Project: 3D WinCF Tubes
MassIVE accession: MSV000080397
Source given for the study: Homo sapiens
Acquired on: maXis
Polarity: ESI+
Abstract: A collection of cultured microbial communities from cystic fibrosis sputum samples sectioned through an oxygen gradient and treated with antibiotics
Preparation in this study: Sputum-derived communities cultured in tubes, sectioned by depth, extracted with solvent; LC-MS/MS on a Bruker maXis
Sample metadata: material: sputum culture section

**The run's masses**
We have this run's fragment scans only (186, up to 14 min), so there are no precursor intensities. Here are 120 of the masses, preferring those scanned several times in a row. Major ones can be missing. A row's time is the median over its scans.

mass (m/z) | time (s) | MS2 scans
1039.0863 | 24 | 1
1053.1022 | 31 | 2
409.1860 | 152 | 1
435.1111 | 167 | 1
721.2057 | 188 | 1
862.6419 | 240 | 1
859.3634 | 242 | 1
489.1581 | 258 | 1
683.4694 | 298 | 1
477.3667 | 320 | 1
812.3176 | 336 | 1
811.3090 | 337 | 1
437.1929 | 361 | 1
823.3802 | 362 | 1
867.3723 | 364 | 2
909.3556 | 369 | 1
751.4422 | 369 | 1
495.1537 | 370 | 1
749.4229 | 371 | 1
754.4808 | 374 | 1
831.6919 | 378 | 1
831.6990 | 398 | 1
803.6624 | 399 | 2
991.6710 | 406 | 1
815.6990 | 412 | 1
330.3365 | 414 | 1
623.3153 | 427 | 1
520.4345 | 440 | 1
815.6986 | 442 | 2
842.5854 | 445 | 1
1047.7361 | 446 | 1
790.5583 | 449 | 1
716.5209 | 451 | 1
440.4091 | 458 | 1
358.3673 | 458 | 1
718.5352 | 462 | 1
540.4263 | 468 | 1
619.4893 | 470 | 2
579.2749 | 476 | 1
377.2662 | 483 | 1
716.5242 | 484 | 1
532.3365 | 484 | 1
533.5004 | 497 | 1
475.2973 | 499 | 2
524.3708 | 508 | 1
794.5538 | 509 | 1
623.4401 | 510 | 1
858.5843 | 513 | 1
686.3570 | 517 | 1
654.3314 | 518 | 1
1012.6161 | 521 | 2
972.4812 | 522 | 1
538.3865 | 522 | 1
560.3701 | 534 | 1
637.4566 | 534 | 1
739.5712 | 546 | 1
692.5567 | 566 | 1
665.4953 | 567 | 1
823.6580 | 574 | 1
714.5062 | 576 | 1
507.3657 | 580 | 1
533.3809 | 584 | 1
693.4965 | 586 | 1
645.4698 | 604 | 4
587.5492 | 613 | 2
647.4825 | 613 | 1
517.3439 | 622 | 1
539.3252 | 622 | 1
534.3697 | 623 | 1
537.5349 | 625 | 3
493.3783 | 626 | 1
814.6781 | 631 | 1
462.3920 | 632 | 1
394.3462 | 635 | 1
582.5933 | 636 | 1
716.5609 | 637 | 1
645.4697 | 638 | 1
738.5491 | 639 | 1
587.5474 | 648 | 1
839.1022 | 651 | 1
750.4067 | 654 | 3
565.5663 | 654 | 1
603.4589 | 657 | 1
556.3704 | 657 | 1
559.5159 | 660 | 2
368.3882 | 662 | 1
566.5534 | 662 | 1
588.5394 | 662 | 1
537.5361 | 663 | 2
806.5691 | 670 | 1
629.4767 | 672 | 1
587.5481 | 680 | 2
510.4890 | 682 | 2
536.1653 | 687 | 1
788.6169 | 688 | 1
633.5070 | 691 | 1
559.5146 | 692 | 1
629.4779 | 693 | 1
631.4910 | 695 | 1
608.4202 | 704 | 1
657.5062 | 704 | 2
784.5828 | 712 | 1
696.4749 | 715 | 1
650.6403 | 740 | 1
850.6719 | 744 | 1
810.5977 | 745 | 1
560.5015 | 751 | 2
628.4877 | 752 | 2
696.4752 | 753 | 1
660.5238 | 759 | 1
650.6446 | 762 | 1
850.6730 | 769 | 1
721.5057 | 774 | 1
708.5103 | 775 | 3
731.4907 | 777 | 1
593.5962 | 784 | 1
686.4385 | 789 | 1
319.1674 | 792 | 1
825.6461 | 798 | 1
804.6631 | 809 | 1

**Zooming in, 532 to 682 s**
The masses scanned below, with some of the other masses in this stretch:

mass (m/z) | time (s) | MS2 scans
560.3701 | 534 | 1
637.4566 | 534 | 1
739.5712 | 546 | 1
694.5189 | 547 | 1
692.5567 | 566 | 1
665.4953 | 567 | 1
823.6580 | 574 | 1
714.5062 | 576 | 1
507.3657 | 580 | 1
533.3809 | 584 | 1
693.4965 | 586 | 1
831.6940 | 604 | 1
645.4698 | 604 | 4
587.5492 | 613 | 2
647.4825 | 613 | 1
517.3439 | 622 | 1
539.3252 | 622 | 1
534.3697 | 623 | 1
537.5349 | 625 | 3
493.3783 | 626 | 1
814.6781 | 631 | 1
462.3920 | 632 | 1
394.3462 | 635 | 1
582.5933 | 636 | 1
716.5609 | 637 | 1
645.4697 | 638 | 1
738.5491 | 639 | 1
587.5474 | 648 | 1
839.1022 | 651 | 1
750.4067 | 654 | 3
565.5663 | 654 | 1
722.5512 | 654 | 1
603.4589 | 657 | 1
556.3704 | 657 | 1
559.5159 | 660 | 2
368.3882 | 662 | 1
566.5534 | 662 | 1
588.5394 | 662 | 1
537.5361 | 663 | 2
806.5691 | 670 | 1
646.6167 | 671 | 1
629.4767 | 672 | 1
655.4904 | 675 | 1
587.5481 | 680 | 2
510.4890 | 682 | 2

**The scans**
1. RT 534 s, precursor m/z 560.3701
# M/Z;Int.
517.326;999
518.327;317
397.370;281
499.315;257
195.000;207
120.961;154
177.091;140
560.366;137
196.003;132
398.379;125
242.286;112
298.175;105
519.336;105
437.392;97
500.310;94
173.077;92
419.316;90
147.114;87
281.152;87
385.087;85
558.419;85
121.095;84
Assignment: Tentatively the lipid LPE 22:0 (C27H56NO7P, [M+Na]+).
Peaks: 173.077 = C6H14NaO4+; 177.091 = C11H13O2+; 397.370 = C25H49O3+; 419.316 = C26H43O4+; 437.392 = C26H54NaO3+; 499.315 = C25H49NaO6P+; 500.310 = C24H48NNaO6P+; 517.326 = C25H51NaO7P+; 519.336 = C25H53NaO7P+; 560.366 = C27H56NNaO7P+ precursor

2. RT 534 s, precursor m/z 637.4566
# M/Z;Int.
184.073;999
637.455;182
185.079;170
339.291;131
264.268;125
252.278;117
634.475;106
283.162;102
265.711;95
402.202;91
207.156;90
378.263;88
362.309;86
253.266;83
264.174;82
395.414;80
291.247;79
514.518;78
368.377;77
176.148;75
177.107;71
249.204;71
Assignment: Tentatively the lipid PC 24:1 (C32H62NO8P, [M+NH4]+). A better scan would help confirm this.
Peaks: 249.204 = C13H29O4+; 264.174 = C19H22N+; 264.268 = C18H34N+; 637.455 = C32H66N2O8P+ precursor

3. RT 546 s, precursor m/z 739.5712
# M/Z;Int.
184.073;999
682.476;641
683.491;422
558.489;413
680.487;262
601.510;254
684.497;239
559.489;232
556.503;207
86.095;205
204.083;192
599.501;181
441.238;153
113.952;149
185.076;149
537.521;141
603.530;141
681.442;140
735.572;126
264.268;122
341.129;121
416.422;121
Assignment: Ion formula probably C42H80N2O6P+. A better scan would help confirm this.

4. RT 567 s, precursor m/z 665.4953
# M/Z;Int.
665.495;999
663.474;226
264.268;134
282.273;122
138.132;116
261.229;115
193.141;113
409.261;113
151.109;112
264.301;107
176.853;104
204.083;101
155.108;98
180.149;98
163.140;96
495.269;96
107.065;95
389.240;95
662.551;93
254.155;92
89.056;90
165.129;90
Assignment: Ion formula probably C35H71NO8P+. What was isolated is the M+1 isotope of that ion.

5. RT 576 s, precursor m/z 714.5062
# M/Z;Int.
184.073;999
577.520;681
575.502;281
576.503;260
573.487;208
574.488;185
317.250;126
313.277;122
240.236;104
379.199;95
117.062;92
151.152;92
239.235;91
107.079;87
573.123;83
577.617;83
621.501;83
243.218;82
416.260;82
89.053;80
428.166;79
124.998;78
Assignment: Ion formula probably C39H73NO8P+. Class: Glycerophospholipids.
Peaks: 239.235 = C16H31O+; 573.487 = C37H65O4+; 575.502 = C37H67O4+; 577.520 = C37H69O4+; 621.501 = C38H70O4P+

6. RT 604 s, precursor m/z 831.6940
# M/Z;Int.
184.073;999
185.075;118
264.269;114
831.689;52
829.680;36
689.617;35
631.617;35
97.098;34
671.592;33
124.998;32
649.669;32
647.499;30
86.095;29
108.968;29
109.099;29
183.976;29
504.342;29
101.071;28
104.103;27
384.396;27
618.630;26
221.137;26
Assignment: C47H96N2O7P+; most likely C47H95N2O7P as [M+H]+. No structure assigned. Class: Glycerophospholipids.
Peaks: 264.269 = C18H34N+; 831.689 = C47H96N2O7P+ precursor

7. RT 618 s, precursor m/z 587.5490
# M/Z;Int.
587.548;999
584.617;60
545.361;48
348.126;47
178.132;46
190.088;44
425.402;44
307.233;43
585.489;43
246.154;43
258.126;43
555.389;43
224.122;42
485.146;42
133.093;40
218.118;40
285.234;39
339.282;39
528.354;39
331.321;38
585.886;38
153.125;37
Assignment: Ion formula probably C36H72N2NaO2+. This ion alone may not settle the call.

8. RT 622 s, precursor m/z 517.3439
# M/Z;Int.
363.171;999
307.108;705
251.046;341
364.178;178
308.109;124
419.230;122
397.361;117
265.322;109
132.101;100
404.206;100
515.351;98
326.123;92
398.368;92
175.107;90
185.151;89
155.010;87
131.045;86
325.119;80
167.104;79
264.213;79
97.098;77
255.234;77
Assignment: C31H50O4P+; most likely C31H49O4P as [M+H]+. No structure assigned. Class: Organic phosphoric acids and derivatives. A better scan would help confirm this.
Ranked candidates for C31H49O4P [M+H]+: CC(C)OP(=O)(Oc1ccc(C(C)(C)C)cc1C(C)(C)C)Oc1ccc(C(C)(C)C)cc1C(C)(C)C (in silico): 0.13; CCCOP(=O)(Oc1ccc(C(C)(C)C)cc1C(C)(C)C)Oc1ccc(C(C)(C)C)cc1C(C)(C)C (in silico): 0.06; none of these: 0.81
Peaks: 251.046 = C12H12O4P+; 307.108 = C16H20O4P+; 363.171 = C20H28O4P+; 419.230 = C24H36O4P+

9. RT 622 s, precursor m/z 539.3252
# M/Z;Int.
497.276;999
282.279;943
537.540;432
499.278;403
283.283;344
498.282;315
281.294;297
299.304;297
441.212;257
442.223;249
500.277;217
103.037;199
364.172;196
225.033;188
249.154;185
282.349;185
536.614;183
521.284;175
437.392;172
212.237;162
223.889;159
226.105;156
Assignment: Appears at about the same time as scan 8, and together they fit one molecule, C31H49O4P, as [M+H]+ there and [M+Na]+ here. That would make the ion C31H49NaO4P+.

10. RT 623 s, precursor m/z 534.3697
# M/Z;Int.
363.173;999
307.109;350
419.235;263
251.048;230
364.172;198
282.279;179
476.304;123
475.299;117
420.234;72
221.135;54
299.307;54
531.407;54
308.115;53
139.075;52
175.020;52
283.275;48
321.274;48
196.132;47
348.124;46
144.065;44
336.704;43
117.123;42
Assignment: Appears at about the same time as scan 8, and the two masses fit one molecule, C31H49O4P, as [M+H]+ there and [M+NH4]+ here. That would make the ion C31H53NO4P+.
Ranked candidates for C31H49O4P [M+NH4]+: CC(C)OP(=O)(Oc1ccc(C(C)(C)C)cc1C(C)(C)C)Oc1ccc(C(C)(C)C)cc1C(C)(C)C (in silico): 0.09; CCCOP(=O)(Oc1ccc(C(C)(C)C)cc1C(C)(C)C)Oc1ccc(C(C)(C)C)cc1C(C)(C)C (in silico): 0.07; none of these: 0.84
Peaks: 282.279 = C18H36NO+; 307.109 = C16H20O4P+; 363.173 = C20H28O4P+; 419.235 = C24H36O4P+; 475.299 = C28H44O4P+

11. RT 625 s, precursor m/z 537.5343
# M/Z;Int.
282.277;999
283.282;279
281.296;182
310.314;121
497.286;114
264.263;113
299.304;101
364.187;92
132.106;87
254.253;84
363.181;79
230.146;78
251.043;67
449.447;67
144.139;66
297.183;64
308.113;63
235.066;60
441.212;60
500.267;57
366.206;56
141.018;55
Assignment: Ion formula probably C34H69N2O2+.
Ranked candidates for C34H68N2O2 [M+H]+: N-[2-(hexadecanoylamino)ethyl]hexadecanamide, CCCCCCCCCCCCCCCC(=O)NCCNC(=O)CCCCCCCCCCCCCCC: 0.20; 2-hexyl-N-[2-(2-hexyldecanoylamino)ethyl]decanamide, CCCCCCCCC(CCCCCC)C(=O)NCCNC(=O)C(CCCCCC)CCCCCCCC: 0.03; none of these: 0.77
Peaks: 281.296 = C18H37N2+; 282.277 = C18H36NO+; 299.304 = C18H39N2O+; 449.447 = C29H57N2O+

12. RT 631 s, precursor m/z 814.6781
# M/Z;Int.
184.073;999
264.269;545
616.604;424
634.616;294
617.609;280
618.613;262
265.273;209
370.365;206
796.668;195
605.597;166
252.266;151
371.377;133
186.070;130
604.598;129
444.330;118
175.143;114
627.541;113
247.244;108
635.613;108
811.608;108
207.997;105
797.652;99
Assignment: Losses from the precursor: H2O to 796.668, C6H12O6 to 634.616.

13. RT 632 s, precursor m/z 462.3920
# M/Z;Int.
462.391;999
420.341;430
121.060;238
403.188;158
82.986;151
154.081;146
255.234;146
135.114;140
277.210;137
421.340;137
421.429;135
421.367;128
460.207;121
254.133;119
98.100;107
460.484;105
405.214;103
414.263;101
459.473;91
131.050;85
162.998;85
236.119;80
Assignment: The ion is C27H53NNaO3+. This ion alone may not settle the call.

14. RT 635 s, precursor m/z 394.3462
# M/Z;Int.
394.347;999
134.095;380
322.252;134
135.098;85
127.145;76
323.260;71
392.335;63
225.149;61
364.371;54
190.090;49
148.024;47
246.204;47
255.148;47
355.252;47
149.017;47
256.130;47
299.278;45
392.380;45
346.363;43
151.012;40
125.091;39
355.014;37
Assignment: Tentatively DODPA, CC(C)(C)CC(C)(C)c1ccc(Nc2ccc(C(C)(C)CC(C)(C)C)cc2)cc1 or a related isomer (C28H43N, [M+H]+).

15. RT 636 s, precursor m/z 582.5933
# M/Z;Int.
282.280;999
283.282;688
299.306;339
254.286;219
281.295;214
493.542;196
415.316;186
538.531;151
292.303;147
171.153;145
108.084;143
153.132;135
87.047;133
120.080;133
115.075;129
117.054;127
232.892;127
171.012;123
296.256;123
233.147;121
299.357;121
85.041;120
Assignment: The ion is C36H76N3O2+. This ion alone may not settle the call. Much of the strong signal is not assigned to this ion.

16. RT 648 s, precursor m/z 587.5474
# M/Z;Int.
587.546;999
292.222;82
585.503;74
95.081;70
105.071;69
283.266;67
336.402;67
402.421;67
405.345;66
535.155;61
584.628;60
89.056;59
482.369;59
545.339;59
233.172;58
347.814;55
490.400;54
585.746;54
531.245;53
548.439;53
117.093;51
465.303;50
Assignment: Ion formula probably C36H72N2NaO2+. This ion alone may not settle the call.

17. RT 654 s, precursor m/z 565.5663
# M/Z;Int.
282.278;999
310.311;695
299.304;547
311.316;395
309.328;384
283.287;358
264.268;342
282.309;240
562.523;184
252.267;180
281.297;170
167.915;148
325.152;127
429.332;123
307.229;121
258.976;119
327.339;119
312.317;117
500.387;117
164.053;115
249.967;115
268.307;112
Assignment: Ion formula probably C36H73N2O2+.
Ranked candidates for C36H72N2O2 [M+H]+: N-[2-(hexadecanoylamino)ethyl]octadecanamide, CCCCCCCCCCCCCCCCCC(=O)NCCNC(=O)CCCCCCCCCCCCCCC: 0.29; N-[4-(hexadecanoylamino)butyl]hexadecanamide, CCCCCCCCCCCCCCCC(=O)NCCCCNC(=O)CCCCCCCCCCCCCCC: 0.03; none of these: 0.68
Peaks: 252.267 = C17H34N+; 264.268 = C18H34N+; 282.278 = C18H36NO+; 299.304 = C18H39N2O+; 309.328 = C20H41N2+; 310.311 = C20H40NO+; 327.339 = C20H43N2O+

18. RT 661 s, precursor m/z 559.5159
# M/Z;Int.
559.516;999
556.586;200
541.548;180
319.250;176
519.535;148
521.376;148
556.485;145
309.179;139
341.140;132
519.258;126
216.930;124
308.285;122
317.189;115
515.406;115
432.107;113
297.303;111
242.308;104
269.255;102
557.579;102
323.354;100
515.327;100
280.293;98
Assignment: Ion formula probably C34H68N2NaO2+. This ion alone may not settle the call. Much of the strong signal is not assigned to this ion.

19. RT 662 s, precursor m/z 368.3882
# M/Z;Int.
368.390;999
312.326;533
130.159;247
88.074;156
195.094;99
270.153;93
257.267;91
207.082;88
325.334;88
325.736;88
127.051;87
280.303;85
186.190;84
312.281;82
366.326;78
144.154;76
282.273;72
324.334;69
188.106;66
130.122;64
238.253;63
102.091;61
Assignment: C24H50NO+; most likely C24H49NO as [M+H]+. No structure assigned.

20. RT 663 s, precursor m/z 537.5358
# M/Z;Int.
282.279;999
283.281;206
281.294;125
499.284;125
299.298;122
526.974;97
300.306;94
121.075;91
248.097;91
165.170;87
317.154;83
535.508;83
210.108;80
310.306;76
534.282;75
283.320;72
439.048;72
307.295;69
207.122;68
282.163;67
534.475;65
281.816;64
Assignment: Ion formula probably C34H69N2O2+.
Ranked candidates for C34H68N2O2 [M+H]+: N-[2-(hexadecanoylamino)ethyl]hexadecanamide, CCCCCCCCCCCCCCCC(=O)NCCNC(=O)CCCCCCCCCCCCCCC: 0.20; 2-hexyl-N-[2-(2-hexyldecanoylamino)ethyl]decanamide, CCCCCCCCC(CCCCCC)C(=O)NCCNC(=O)C(CCCCCC)CCCCCCCC: 0.03; none of these: 0.77
Peaks: 121.075 = C7H9N2+; 281.294 = C18H37N2+; 282.279 = C18H36NO+

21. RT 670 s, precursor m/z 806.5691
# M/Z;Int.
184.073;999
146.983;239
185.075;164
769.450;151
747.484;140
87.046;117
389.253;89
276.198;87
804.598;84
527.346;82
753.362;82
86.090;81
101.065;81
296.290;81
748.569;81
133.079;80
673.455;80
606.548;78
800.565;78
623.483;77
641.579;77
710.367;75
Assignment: Likely the lipid PC 38:6 (C46H80NO8P, [M+H]+).
Peaks: 146.983 = C4H4O4P+; 527.346 = C29H52O6P+; 673.455 = C40H66O6P+

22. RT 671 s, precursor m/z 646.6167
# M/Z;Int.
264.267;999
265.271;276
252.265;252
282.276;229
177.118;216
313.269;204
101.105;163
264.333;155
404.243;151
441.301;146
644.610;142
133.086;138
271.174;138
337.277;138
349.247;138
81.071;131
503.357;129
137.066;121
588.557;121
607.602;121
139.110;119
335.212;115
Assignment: Ion formula probably C42H80NO3+. A better scan would help confirm this. Much of the strong signal is not assigned to this ion.

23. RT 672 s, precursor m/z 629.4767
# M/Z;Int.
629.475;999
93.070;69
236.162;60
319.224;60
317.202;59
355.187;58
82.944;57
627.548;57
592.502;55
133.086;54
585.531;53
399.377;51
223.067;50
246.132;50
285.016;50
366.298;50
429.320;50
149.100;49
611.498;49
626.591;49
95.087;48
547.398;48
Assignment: Ion formula probably C37H66NaO6+. This ion alone may not settle the call.

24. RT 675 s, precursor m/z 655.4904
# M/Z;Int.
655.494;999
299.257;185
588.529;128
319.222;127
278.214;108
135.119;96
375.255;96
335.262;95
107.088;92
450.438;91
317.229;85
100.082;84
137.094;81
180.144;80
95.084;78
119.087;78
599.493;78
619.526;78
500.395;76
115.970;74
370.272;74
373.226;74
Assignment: Ion formula probably C39H68NaO6+. This spectrum alone may not be enough to confirm it.

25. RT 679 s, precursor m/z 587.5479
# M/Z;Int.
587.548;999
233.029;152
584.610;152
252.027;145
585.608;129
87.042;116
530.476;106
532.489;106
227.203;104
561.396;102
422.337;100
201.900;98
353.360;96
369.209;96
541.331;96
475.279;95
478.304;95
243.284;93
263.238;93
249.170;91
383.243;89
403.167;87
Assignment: Ion formula probably C36H72N2NaO2+. This ion alone may not settle the call.

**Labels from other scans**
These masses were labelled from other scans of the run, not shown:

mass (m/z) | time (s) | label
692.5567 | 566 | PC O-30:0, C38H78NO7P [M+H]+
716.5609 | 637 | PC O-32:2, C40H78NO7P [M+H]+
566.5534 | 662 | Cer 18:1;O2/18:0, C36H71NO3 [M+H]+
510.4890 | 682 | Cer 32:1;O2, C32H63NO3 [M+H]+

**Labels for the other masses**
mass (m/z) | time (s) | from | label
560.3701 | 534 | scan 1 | tentatively LPE 22:0, C27H56NO7P [M+Na]+
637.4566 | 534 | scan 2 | tentatively PC 24:1, C32H62NO8P [M+NH4]+
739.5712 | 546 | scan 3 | tentatively C42H80N2O6P+
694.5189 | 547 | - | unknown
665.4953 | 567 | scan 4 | perhaps an isotope peak of C35H71NO8P+
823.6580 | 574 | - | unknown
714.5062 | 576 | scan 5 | tentatively C39H73NO8P+
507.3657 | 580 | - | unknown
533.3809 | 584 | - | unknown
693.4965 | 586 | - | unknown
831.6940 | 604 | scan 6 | probably C47H95N2O7P [M+H]+
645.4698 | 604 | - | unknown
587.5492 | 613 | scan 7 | tentatively C36H72N2NaO2+
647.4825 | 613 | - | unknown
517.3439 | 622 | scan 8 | probably C31H49O4P [M+H]+
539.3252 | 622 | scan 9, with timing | probably [M+Na]+ of the molecule that gives 517.3439 (C31H49O4P)
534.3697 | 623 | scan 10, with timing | probably [M+NH4]+ of the molecule that gives 517.3439 (C31H49O4P)
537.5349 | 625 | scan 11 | tentatively C34H69N2O2+
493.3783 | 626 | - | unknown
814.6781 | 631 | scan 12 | unknown
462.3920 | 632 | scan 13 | probably C27H53NNaO3+
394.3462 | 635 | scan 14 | tentatively DODPA or an isomer, C28H43N [M+H]+, usually a lab contaminant
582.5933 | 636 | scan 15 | probably C36H76N3O2+ (the spectrum may be mixed)
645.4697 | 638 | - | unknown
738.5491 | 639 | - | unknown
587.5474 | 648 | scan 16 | tentatively C36H72N2NaO2+
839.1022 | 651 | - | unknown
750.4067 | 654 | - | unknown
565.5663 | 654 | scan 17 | tentatively C36H73N2O2+
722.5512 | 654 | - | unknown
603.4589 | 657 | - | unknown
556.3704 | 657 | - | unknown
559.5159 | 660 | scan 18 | tentatively C34H68N2NaO2+ (the spectrum may be mixed)
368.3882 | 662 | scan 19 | probably C24H49NO [M+H]+
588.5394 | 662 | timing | probably [M+Na]+ of the molecule that gives 566.5534 (Cer 18:1;O2/18:0)
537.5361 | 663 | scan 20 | tentatively C34H69N2O2+
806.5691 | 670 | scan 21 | likely PC 38:6, C46H80NO8P [M+H]+
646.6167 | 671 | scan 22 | tentatively C42H80NO3+ (the spectrum may be mixed)
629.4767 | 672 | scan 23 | tentatively C37H66NaO6+
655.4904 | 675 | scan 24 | tentatively C39H68NaO6+
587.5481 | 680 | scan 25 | tentatively C36H72N2NaO2+

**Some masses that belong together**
- At 622 s, 3 masses probably come from one molecule, C31H49O4P: 517.3439 [M+H]+, 539.3252 [M+Na]+ and 534.3697 [M+NH4]+.
- At 662 s, 2 masses probably come from one molecule, Cer 18:1;O2/18:0 (C36H71NO3): 566.5534 [M+H]+ and 588.5394 [M+Na]+.